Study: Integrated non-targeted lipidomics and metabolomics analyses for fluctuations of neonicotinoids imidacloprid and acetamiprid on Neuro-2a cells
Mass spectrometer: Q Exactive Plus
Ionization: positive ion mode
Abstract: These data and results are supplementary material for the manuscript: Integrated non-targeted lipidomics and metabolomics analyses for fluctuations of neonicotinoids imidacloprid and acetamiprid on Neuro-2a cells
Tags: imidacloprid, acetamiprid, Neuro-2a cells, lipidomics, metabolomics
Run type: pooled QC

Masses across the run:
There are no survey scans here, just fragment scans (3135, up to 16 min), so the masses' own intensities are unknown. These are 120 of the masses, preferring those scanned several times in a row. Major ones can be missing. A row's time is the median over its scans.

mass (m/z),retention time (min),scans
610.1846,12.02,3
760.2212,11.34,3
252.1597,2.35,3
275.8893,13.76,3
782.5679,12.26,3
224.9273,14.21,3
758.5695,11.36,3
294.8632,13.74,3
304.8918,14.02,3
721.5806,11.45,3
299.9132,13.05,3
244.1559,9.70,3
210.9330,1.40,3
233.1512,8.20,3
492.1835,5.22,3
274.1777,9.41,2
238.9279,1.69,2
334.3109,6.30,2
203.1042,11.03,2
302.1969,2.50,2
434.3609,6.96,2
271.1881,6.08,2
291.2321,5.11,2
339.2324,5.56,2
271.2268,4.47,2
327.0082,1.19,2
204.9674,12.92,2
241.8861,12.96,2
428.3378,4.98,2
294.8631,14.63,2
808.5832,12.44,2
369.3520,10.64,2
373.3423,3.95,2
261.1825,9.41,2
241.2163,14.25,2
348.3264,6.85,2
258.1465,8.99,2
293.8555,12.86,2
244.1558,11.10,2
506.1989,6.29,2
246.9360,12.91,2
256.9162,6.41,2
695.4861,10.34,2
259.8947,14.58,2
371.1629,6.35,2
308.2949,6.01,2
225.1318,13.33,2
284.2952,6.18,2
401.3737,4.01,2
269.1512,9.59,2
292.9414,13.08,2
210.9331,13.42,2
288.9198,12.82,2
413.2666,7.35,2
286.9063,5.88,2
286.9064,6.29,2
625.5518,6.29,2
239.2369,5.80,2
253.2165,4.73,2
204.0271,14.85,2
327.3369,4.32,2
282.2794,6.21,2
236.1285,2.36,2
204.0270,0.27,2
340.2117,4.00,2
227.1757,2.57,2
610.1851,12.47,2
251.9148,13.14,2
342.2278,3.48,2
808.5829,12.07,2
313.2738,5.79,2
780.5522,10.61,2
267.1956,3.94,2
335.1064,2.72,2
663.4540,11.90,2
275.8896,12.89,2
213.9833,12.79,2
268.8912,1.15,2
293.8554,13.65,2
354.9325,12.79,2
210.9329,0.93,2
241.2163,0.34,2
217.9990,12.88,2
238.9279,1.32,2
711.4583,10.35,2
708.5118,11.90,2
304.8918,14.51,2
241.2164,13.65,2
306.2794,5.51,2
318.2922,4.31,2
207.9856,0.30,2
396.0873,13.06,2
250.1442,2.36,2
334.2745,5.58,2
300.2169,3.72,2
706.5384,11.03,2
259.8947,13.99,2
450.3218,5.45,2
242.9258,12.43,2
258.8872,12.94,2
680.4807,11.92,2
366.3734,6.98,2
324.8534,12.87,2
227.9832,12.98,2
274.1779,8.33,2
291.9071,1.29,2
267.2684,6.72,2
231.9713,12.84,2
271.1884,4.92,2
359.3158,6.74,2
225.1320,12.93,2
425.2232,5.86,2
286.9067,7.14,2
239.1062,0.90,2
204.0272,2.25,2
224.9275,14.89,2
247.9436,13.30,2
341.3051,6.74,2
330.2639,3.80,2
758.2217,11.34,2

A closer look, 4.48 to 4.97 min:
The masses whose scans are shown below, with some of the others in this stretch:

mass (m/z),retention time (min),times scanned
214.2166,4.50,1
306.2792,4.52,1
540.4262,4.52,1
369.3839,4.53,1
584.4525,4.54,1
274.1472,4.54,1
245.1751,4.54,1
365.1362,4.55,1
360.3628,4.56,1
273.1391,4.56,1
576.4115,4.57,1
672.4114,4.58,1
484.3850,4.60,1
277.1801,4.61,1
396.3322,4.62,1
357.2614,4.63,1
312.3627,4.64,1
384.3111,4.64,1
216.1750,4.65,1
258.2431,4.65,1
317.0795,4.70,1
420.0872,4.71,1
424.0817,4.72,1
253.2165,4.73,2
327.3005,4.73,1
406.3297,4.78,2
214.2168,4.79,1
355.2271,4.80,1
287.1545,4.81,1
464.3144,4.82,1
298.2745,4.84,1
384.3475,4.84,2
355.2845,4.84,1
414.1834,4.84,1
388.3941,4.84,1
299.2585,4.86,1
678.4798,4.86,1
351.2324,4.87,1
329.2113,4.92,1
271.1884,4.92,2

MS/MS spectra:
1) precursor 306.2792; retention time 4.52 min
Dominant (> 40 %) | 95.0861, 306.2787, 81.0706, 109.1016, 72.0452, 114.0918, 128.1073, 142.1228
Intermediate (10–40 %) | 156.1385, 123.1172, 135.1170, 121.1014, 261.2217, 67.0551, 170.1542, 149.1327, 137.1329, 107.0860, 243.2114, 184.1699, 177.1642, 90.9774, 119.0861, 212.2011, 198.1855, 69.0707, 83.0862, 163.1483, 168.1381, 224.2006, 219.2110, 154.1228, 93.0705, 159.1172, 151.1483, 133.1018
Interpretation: Likely the lipid FA 18:3 amide of dimethylamine (C20H35NO, [M+H]+). Estimated probability 0.81.
Peak formulas, by exact mass:
  67.0551 C5H7+
  69.0707 C5H9+
  72.0452 C3H6NO+
  81.0706 C6H9+
  83.0862 C6H11+
  93.0705 C7H9+
  95.0861 C7H11+
  107.0860 C8H11+
  109.1016 C8H13+
  114.0918 C6H12NO+
  119.0861 C9H11+
  121.1014 C9H13+
  123.1172 C9H15+
  128.1073 C7H14NO+
  133.1018 C10H13+
  135.1170 C10H15+
  137.1329 C10H17+
  142.1228 C8H16NO+
  149.1327 C11H17+
  151.1483 C11H19+
  154.1228 C9H16NO+
  156.1385 C9H18NO+
  159.1172 C12H15+
  163.1483 C12H19+
  168.1381 C10H18NO+
  170.1542 C10H20NO+
  177.1642 C13H21+
  184.1699 C11H22NO+
  198.1855 C12H24NO+
  212.2011 C13H26NO+ (C7H10 lost)
  219.2110 C16H27+ (C4H9NO lost)
  243.2114 C18H27+
  261.2217 C18H29O+ (C2H7N lost)
  306.2787 C20H36NO+ precursor

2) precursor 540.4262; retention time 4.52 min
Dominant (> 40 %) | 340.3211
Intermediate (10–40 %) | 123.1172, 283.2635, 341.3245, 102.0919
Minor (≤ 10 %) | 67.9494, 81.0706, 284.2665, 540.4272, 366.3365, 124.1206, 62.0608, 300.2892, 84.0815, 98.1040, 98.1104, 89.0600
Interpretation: Ion C31H58NO6+, likely [M+H]+ of C31H57NO6; structure open. Estimated probability 0.80. Likely class: Fatty Acyls.
Peak formulas, by exact mass:
  81.0706 C6H9+
  102.0919 C5H12NO+
  123.1172 C9H15+
  283.2635 C18H35O2+
  340.3211 C21H42NO2+
  540.4272 C31H58NO6+ precursor
Ranked candidates for C31H57NO6 [M+H]+:
  CCCCCCCCCCCCCCCC(=O)OCCN1C(C)(C)CC(OC(=O)CCC(=O)O)CC1(C)C (in silico): 0.23
  not listed: 0.77

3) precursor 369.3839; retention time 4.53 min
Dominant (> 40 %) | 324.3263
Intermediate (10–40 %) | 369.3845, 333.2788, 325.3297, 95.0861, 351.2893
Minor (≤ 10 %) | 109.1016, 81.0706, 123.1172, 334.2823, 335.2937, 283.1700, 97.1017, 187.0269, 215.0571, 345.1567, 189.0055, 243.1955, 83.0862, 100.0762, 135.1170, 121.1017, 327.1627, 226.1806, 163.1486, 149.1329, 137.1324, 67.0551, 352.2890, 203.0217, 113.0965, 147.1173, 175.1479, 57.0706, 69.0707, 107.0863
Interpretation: Ion C23H49N2O+, likely [M+H]+ of C23H48N2O; structure open. Estimated probability 0.82.
Peak formulas, by exact mass:
  81.0706 C6H9+
  83.0862 C6H11+
  95.0861 C7H11+
  97.1017 C7H13+
  100.0762 C5H10NO+
  109.1016 C8H13+
  123.1172 C9H15+
  135.1170 C10H15+
  324.3263 C21H42NO+ (C2H7N lost)
  369.3845 C23H49N2O+ precursor
Ranked candidates for C23H48N2O [M+H]+:
  Stearamidopropyl dimethylamine, CCCCCCCCCCCCCCCCCC(=O)NCCCN(C)C: 0.27
  N-[3-(dimethylamino)propyl]-16-methylheptadecanamide, CC(C)CCCCCCCCCCCCCCC(=O)NCCCN(C)C: 0.08
  not listed: 0.65

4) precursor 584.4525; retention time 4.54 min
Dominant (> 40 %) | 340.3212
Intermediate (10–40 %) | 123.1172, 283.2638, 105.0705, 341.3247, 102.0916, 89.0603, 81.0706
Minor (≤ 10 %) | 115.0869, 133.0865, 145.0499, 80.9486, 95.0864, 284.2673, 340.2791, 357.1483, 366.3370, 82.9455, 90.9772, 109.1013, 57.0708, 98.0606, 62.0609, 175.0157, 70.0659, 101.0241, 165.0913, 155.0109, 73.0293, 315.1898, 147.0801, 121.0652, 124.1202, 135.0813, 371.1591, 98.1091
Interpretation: Ion C33H62NO7+, likely [M+H]+ of C33H61NO7; structure open. Estimated probability 0.89.
Peak formulas, by exact mass:
  81.0706 C6H9+
  95.0864 C7H11+
  102.0916 C5H12NO+
  105.0705 C8H9+
  123.1172 C9H15+
  145.0499 C6H9O4+
  283.2638 C18H35O2+
  340.3212 C21H42NO2+
Ranked candidates for C33H61NO7 [M+H]+:
  CCCCCCCCCCCCCCCC(=O)OCCN1C(C)(C)CC(OC(=O)CCC(=O)OCCO)CC1(C)C (in silico): 0.19
  not listed: 0.81

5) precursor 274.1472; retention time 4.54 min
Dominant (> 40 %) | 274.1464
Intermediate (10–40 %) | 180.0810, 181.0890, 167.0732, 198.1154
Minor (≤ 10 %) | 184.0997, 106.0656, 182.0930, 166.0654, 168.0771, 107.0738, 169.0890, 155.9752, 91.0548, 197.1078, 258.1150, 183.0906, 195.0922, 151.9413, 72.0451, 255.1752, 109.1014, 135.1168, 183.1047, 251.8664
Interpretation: No confident match or formula.

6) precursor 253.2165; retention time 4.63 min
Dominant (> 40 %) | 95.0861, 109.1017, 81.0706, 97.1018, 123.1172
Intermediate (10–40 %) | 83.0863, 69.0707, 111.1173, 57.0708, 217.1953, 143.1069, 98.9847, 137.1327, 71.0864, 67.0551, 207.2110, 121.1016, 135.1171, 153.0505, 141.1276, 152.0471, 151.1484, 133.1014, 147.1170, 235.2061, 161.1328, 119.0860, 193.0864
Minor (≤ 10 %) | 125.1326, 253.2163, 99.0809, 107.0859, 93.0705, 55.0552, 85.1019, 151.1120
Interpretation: Ion formula C16H29O2+; adduct and structure open. Estimated probability 1.00. Likely class: Fatty Acyls.
Peak formulas, by exact mass:
  55.0552 C4H7+
  57.0708 C4H9+
  67.0551 C5H7+
  69.0707 C5H9+
  71.0864 C5H11+
  81.0706 C6H9+
  83.0863 C6H11+
  85.1019 C6H13+
  93.0705 C7H9+
  95.0861 C7H11+
  97.1018 C7H13+
  99.0809 C6H11O+
  107.0859 C8H11+
  109.1017 C8H13+
  111.1173 C8H15+
  119.0860 C9H11+
  121.1016 C9H13+
  123.1172 C9H15+
  125.1326 C9H17+
  133.1014 C10H13+
  135.1171 C10H15+
  137.1327 C10H17+
  141.1276 C9H17O+
  143.1069 C8H15O2+
  151.1120 C10H15O+
  151.1484 C11H19+
  207.2110 C15H27+ (CH2O2 lost)
  217.1953 C16H25+ (2 H2O lost)
  235.2061 C16H27O+ (H2O lost)
  253.2163 C16H29O2+ precursor

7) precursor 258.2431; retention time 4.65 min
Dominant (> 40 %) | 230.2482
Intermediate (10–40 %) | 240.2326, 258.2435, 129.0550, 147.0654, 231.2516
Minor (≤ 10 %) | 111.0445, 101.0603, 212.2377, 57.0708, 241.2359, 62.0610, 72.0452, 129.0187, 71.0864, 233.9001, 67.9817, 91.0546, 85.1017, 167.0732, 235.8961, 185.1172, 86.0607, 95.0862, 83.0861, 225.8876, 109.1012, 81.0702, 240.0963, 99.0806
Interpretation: Ion C15H32NO2+, likely [M+H]+ of C15H31NO2; structure open. Estimated probability 0.84.
Peak formulas, by exact mass:
  57.0708 C4H9+
  101.0603 C5H9O2+
  212.2377 C14H30N+ (CH2O2 lost)
  230.2482 C14H32NO+ (CO lost)
  240.2326 C15H30NO+ (H2O lost)
  258.2435 C15H32NO2+ precursor

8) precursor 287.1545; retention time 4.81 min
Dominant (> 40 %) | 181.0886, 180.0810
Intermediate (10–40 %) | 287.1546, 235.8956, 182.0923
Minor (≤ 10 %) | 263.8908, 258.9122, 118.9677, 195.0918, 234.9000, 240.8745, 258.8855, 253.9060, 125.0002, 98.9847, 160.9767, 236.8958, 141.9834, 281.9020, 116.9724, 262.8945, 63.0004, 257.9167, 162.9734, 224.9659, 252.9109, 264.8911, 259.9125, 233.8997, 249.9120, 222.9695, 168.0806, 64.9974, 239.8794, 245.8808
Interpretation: Ion C20H19N2+, likely [M+H]+ of C20H18N2; structure open. Estimated probability 0.96.
Peak formulas, by exact mass:
  180.0810 C13H10N+
  181.0886 C13H11N+•
  195.0918 C13H11N2+ (C7H8 lost)
  287.1546 C20H19N2+ precursor

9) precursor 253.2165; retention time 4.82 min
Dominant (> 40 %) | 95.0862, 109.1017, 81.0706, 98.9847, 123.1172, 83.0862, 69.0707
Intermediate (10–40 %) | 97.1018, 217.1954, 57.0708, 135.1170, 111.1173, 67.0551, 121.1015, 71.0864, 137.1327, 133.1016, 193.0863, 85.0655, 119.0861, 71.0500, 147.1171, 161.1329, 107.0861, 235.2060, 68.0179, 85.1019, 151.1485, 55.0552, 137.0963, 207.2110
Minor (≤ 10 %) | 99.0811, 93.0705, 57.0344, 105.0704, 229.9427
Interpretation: Ion formula C16H29O2+; adduct and structure open. Estimated probability 1.00.
Peak formulas, by exact mass:
  55.0552 C4H7+
  57.0344 C3H5O+
  57.0708 C4H9+
  67.0551 C5H7+
  69.0707 C5H9+
  71.0500 C4H7O+
  71.0864 C5H11+
  81.0706 C6H9+
  83.0862 C6H11+
  85.0655 C5H9O+
  85.1019 C6H13+
  93.0705 C7H9+
  95.0862 C7H11+
  97.1018 C7H13+
  99.0811 C6H11O+
  105.0704 C8H9+
  107.0861 C8H11+
  109.1017 C8H13+
  111.1173 C8H15+
  119.0861 C9H11+
  121.1015 C9H13+
  123.1172 C9H15+
  133.1016 C10H13+
  135.1170 C10H15+
  137.0963 C9H13O+
  137.1327 C10H17+
  151.1485 C11H19+
  207.2110 C15H27+ (CH2O2 lost)
  217.1954 C16H25+ (2 H2O lost)
  235.2060 C16H27O+ (H2O lost)

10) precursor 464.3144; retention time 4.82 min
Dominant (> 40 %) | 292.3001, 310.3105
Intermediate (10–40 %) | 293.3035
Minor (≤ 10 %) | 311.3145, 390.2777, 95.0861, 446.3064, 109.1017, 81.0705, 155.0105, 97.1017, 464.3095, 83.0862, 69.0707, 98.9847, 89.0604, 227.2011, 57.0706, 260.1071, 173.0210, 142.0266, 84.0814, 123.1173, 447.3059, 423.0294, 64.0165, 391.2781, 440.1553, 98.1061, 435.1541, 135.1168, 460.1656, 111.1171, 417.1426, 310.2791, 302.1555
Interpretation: Ion C23H47NO6P+, likely [M+H]+ of C23H46NO6P; structure open. Estimated probability 0.97. Likely class: Glycerophospholipids.
Peak formulas, by exact mass:
  81.0705 C6H9+
  95.0861 C7H11+
  109.1017 C8H13+
  155.0105 C3H8O5P+
  292.3001 C20H38N+
  310.3105 C20H40NO+
  390.2777 C20H41NO4P+ (C3H6O2 lost)
Ranked candidates for C23H46NO6P [M+H]+:
  CCCCCC=CCC=CCCCCCCCCNCCOP(=O)(O)OCC(O)CO (in silico): 0.14
  not listed: 0.86

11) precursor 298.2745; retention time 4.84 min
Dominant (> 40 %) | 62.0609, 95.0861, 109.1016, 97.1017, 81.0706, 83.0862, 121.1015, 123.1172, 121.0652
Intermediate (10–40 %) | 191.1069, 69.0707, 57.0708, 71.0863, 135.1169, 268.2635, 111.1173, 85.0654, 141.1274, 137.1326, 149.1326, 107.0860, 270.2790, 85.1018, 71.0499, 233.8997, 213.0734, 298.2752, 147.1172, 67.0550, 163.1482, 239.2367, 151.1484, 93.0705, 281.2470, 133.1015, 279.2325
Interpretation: NAE 16:1, C18H35NO2, [M+H]+; N-acylethanolamine by its class-specific fragments. The chain is known only by its carbons and double bonds.
Peak formulas, by exact mass:
  57.0708 C4H9+
  62.0609 C2H8NO+
  67.0550 C5H7+
  69.0707 C5H9+
  71.0499 C4H7O+
  71.0863 C5H11+
  81.0706 C6H9+
  83.0862 C6H11+
  85.0654 C5H9O+
  85.1018 C6H13+
  93.0705 C7H9+
  95.0861 C7H11+
  97.1017 C7H13+
  107.0860 C8H11+
  109.1016 C8H13+
  111.1173 C8H15+
  121.0652 C8H9O+
  121.1015 C9H13+
  123.1172 C9H15+
  133.1015 C10H13+
  135.1169 C10H15+
  137.1326 C10H17+
  141.1274 C9H17O+
  147.1172 C11H15+
  149.1326 C11H17+
  151.1484 C11H19+
  163.1482 C12H19+
  268.2635 C17H34NO+ (CH2O lost)
  298.2752 C18H36NO2+ precursor

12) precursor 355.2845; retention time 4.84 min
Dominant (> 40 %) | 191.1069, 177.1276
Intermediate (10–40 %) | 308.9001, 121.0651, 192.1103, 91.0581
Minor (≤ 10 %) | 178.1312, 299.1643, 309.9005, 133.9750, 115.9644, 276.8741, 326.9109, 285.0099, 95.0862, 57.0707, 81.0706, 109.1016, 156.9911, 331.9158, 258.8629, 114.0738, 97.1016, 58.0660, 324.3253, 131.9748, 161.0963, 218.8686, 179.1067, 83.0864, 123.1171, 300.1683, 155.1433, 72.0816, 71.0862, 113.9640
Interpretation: Ion formula probably C21H39O4+. Another ion of the same compound would help confirm this. Estimated probability 0.61.
Peak formulas, by exact mass:
  57.0707 C4H9+
  95.0862 C7H11+
  121.0651 C8H9O+
  177.1276 C12H17O+
  191.1069 C12H15O2+

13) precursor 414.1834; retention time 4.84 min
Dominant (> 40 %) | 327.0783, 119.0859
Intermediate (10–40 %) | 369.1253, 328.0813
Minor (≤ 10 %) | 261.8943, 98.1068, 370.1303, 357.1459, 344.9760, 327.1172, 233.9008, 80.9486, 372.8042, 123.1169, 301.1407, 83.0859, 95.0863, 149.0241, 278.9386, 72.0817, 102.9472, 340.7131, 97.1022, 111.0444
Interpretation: Low-mass fragments fit 119.0859 C9H11+. Tentative formulas, best first: C23H29NO4P+ 0.24.

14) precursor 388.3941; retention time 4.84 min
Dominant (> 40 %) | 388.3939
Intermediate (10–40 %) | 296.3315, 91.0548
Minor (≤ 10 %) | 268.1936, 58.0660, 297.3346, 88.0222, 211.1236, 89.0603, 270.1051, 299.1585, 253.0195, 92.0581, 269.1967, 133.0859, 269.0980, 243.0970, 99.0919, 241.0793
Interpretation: Likely N-Benzyldimethylstearyl ammonium, CCCCCCCCCCCCCCCCCC[N+](C)(C)Cc1ccccc1 or a close isomer (C27H50N, [M]+). Estimated probability 0.89. Likely class: Benzene and substituted derivatives. This scan alone may not settle the call.
Peak formulas, by exact mass:
  58.0660 C3H8N+
  91.0548 C7H7+
  296.3315 C20H42N+ (C7H8 lost)
  388.3939 C27H50N+ precursor

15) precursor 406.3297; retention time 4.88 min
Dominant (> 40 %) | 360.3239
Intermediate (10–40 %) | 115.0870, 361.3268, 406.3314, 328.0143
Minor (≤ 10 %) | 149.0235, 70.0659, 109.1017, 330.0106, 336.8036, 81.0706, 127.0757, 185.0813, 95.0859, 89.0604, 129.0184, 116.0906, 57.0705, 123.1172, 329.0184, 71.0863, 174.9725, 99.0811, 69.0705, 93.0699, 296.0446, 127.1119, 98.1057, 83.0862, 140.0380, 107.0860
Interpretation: Ion formula probably C23H45NNaO3+. Another ion of the same compound would help confirm this. Estimated probability 0.89.
Peak formulas, by exact mass:
  70.0659 C4H8N+
  109.1017 C8H13+
  360.3239 C22H43NNaO+ (CH2O2 lost)
  406.3314 C23H45NNaO3+ precursor

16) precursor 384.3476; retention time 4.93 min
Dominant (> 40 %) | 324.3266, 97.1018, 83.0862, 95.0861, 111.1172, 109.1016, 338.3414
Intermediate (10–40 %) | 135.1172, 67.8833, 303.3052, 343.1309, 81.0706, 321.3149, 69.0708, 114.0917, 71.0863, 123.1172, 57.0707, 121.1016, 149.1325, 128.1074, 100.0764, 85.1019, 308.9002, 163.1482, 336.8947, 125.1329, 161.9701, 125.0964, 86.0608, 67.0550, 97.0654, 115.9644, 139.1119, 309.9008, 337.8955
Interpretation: Ion formula C23H46NO3+; adduct and structure open. Estimated probability 0.99.
Peak formulas, by exact mass:
  57.0707 C4H9+
  67.0550 C5H7+
  69.0708 C5H9+
  71.0863 C5H11+
  81.0706 C6H9+
  83.0862 C6H11+
  85.1019 C6H13+
  86.0608 C4H8NO+
  95.0861 C7H11+
  97.0654 C6H9O+
  97.1018 C7H13+
  100.0764 C5H10NO+
  109.1016 C8H13+
  111.1172 C8H15+
  114.0917 C6H12NO+
  121.1016 C9H13+
  123.1172 C9H15+
  125.0964 C8H13O+
  125.1329 C9H17+
  128.1074 C7H14NO+
  135.1172 C10H15+
  139.1119 C9H15O+
  149.1325 C11H17+
  163.1482 C12H19+
  303.3052 C22H39+
  324.3266 C21H42NO+ (C2H4O2 lost)

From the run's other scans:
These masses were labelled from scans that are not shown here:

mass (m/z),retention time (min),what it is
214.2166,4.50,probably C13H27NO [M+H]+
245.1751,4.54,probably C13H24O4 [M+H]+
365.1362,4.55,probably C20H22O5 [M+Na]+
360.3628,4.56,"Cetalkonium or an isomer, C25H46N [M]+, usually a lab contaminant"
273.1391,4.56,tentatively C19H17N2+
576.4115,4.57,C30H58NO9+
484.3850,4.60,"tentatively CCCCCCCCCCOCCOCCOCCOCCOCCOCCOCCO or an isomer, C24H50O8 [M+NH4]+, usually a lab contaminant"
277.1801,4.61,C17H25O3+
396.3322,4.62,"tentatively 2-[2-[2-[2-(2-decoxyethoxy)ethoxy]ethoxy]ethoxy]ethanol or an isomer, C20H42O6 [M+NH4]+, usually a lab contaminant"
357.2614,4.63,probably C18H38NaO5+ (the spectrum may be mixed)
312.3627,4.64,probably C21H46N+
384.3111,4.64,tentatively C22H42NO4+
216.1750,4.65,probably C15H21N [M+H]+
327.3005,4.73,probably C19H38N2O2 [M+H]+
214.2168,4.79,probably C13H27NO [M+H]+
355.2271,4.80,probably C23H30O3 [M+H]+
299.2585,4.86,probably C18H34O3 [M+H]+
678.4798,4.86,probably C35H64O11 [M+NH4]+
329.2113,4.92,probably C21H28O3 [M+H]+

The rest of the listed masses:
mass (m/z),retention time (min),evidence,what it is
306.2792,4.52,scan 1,"likely FA 18:3 amide of dimethylamine, C20H35NO [M+H]+"
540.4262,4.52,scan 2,probably C31H57NO6 [M+H]+
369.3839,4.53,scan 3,probably C23H48N2O [M+H]+
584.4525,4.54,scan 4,probably C33H61NO7 [M+H]+
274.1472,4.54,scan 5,not assigned
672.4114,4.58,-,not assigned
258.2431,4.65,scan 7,probably C15H31NO2 [M+H]+
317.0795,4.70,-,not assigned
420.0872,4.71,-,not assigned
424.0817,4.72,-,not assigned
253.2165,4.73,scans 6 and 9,C16H29O2+
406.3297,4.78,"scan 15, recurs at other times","tentatively C23H45NNaO3+ (perhaps background, or a peak's tail)"
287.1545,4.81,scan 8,probably C20H18N2 [M+H]+
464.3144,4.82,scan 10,probably C23H46NO6P [M+H]+
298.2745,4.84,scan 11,"NAE 16:1, C18H35NO2 [M+H]+"
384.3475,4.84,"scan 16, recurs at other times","C23H46NO3+ (perhaps background, or a peak's tail)"
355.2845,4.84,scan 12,tentatively C21H39O4+
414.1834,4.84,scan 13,not assigned
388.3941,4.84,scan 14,"likely N-Benzyldimethylstearyl ammonium or an isomer, C27H50N [M]+, usually a lab contaminant"
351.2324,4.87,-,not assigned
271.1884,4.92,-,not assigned